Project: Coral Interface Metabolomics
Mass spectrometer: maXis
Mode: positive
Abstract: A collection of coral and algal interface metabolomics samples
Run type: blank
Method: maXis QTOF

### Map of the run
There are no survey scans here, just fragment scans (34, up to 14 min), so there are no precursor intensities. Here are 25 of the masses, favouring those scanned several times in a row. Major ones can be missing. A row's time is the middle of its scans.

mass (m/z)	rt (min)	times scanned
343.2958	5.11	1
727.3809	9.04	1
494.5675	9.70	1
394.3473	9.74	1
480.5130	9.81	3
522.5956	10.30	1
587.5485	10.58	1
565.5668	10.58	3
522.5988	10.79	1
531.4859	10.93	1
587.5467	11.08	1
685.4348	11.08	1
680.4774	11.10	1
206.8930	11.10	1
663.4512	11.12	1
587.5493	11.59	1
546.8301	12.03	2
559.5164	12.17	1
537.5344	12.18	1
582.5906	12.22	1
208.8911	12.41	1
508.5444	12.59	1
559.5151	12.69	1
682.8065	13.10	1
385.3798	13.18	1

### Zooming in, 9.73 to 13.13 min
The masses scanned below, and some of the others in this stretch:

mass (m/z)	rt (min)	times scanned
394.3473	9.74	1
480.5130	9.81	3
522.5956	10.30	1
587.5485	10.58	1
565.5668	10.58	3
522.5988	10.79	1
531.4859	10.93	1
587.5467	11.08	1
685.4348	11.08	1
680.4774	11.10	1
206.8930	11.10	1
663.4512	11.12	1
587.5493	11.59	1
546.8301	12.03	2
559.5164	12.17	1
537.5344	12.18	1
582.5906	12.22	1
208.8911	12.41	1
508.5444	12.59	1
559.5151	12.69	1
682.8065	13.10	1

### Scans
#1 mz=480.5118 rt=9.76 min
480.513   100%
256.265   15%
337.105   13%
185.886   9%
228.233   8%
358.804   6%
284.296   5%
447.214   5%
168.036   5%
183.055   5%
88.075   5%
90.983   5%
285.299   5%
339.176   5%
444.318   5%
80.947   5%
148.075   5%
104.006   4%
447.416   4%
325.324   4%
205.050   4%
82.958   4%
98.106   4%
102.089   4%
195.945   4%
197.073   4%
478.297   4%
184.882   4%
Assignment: Tentative composition C32H66NO+. This scan alone may not settle the call.

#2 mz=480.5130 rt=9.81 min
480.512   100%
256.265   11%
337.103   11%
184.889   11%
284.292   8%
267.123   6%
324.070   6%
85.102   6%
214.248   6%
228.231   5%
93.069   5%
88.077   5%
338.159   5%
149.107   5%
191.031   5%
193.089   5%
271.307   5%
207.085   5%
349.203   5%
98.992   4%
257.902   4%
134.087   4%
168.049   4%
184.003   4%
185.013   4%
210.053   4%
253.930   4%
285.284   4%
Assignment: Tentative composition C32H66NO+.

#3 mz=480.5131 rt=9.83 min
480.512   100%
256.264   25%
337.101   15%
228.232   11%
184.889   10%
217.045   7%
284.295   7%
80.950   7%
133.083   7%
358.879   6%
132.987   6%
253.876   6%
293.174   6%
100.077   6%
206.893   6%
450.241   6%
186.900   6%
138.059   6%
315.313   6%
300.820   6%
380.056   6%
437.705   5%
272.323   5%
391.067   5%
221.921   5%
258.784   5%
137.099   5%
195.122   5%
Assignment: Tentative composition C32H66NO+.

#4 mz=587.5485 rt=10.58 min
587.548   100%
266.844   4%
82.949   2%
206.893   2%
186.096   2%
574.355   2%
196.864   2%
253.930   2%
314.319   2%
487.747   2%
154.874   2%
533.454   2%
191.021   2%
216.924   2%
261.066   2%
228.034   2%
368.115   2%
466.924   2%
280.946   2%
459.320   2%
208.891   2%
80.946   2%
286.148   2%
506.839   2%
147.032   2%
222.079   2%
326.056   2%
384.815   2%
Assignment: Tentative composition C36H72N2NaO2+. Another ion of the same compound would help confirm this.

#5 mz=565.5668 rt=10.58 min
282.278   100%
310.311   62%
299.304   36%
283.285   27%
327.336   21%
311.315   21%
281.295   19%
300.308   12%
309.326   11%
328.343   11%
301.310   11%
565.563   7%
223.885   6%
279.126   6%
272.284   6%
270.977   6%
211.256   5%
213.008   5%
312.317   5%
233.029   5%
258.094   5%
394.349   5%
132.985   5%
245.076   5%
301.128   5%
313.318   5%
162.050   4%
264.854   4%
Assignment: Tentative composition C36H73N2O2+. Estimated probability 0.59.
Candidates for C36H72N2O2 [M+H]+, with the chance of each:
  31% N-[2-(hexadecanoylamino)ethyl]octadecanamide, CCCCCCCCCCCCCCCCCC(=O)NCCNC(=O)CCCCCCCCCCCCCCC
  8% N-[4-(hexadecanoylamino)butyl]hexadecanamide, CCCCCCCCCCCCCCCC(=O)NCCCCNC(=O)CCCCCCCCCCCCCCC
  61% something else
Fragment ions:
  281.295: C18H37N2+
  282.278: C18H36NO+
  309.326: C20H41N2+
  310.311: C20H40NO+
  327.336: C20H43N2O+
  565.563: C36H73N2O2+ (precursor)

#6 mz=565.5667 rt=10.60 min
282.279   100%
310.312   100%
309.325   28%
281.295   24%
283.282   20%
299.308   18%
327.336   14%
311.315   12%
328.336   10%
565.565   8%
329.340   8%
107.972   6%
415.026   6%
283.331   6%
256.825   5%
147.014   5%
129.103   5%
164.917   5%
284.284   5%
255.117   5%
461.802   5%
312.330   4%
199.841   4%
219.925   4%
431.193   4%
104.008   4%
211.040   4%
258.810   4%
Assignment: Tentative composition C36H73N2O2+. This scan alone may not settle the call. Estimated probability 0.83.
Candidates for C36H72N2O2 [M+H]+, with the chance of each:
  14% N-[2-(hexadecanoylamino)ethyl]octadecanamide, CCCCCCCCCCCCCCCCCC(=O)NCCNC(=O)CCCCCCCCCCCCCCC
  10% N-[4-(hexadecanoylamino)butyl]hexadecanamide, CCCCCCCCCCCCCCCC(=O)NCCCCNC(=O)CCCCCCCCCCCCCCC
  76% something else
Fragment ions:
  129.103: C6H13N2O+
  281.295: C18H37N2+
  282.279: C18H36NO+
  309.325: C20H41N2+
  310.312: C20H40NO+
  327.336: C20H43N2O+
  565.565: C36H73N2O2+ (precursor)

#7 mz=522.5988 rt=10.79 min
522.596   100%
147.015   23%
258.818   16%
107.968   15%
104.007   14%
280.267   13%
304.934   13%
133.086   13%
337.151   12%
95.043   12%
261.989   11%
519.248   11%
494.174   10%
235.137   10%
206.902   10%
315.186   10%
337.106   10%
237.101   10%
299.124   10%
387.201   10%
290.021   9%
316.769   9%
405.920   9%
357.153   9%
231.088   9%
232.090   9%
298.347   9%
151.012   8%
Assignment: Tentative composition C36H76N+. This scan alone may not settle the call. Some main peaks are unassigned, so the spectrum may be mixed.

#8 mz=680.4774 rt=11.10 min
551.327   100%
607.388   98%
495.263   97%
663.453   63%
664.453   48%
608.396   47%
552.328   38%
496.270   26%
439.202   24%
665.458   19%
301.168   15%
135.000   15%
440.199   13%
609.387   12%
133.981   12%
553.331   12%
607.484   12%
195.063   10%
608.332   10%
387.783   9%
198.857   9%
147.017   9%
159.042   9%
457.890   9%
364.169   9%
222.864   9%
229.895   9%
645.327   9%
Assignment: Tentative composition C42H67NO4P+. This scan alone may not settle the call.

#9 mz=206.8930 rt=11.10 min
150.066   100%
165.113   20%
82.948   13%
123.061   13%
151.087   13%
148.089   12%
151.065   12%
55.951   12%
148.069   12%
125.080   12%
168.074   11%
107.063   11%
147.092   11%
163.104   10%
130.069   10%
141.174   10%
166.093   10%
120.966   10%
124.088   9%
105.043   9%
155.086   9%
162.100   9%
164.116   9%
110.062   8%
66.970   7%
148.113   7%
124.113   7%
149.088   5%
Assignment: No confident formula. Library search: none.

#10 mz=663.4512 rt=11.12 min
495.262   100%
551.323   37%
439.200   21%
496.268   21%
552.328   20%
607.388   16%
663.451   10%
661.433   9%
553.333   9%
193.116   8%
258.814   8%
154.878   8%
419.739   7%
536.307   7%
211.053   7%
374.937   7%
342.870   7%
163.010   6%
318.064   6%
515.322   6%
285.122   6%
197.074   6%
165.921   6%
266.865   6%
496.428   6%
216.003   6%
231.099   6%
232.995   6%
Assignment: The ion is C42H64O4P+.

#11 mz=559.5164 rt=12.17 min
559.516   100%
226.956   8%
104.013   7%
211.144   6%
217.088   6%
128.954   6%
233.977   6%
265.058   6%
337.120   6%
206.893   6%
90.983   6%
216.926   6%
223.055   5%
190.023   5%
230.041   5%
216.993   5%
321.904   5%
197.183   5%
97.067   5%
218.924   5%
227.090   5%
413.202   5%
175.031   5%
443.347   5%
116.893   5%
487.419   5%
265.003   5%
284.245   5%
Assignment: Tentative composition C34H68N2NaO2+. Another ion of the same compound would help confirm this.

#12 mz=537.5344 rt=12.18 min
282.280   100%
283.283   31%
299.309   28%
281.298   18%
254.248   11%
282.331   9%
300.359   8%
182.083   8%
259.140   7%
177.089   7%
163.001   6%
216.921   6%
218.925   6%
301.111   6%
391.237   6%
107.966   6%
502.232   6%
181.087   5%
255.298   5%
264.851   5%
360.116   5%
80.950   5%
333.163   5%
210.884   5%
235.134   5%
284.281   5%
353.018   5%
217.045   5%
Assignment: C34H69N2O2+; most likely C34H68N2O2 as [M+H]+. No structure assigned. Estimated probability 0.72.
Candidates for C34H68N2O2 [M+H]+, with the chance of each:
  21% N-[2-(hexadecanoylamino)ethyl]hexadecanamide, CCCCCCCCCCCCCCCC(=O)NCCNC(=O)CCCCCCCCCCCCCCC
  3% 2-hexyl-N-[2-(2-hexyldecanoylamino)ethyl]decanamide, CCCCCCCCC(CCCCCC)C(=O)NCCNC(=O)C(CCCCCC)CCCCCCCC
  76% something else
Fragment ions:
  254.248: C16H32NO+
  282.280: C18H36NO+

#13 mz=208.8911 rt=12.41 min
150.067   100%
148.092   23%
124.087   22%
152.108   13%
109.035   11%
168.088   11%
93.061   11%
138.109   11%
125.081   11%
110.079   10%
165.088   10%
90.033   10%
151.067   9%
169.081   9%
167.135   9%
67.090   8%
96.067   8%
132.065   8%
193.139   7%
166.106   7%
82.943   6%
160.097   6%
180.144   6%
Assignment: No confident formula. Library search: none.

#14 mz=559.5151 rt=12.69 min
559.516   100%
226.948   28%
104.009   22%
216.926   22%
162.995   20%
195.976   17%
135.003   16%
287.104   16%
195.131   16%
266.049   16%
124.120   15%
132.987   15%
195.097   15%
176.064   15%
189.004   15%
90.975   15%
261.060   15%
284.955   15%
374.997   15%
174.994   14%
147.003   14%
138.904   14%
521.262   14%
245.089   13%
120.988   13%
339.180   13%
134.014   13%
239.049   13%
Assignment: Tentative composition C34H68N2NaO2+. Another ion of the same compound would help confirm this. Some main peaks are unassigned, so the spectrum may be mixed.

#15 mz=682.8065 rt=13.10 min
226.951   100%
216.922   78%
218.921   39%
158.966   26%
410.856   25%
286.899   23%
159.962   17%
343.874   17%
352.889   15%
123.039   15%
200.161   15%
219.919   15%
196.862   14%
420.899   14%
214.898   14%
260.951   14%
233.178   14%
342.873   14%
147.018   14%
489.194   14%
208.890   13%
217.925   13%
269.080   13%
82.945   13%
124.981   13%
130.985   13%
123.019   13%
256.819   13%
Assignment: Likely inorganic or metal-containing ion. Estimated probability 0.65.

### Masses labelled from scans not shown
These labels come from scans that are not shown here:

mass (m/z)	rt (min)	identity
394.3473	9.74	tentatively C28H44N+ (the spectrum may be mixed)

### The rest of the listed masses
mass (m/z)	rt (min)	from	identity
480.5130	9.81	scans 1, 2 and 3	tentatively C32H66NO+
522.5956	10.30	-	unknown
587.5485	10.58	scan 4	tentatively C36H72N2NaO2+
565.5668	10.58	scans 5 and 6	tentatively C36H73N2O2+
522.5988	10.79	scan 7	tentatively C36H76N+ (the spectrum may be mixed)
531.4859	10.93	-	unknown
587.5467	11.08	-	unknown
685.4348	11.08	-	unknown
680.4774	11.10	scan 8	tentatively C42H67NO4P+
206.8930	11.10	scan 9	unknown
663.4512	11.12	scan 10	probably C42H64O4P+
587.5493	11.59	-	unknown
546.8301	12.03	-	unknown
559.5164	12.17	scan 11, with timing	probably [M+Na]+ of the molecule that gives 537.5344 (C34H68N2O2)
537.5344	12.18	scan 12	probably C34H68N2O2 [M+H]+
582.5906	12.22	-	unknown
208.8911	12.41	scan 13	unknown
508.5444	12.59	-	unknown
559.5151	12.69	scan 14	tentatively C34H68N2NaO2+ (the spectrum may be mixed)
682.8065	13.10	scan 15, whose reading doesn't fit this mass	unknown

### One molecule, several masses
- At 12.18 min, 2 masses probably come from one molecule, C34H68N2O2: 537.5344 [M+H]+ and 559.5164 [M+Na]+.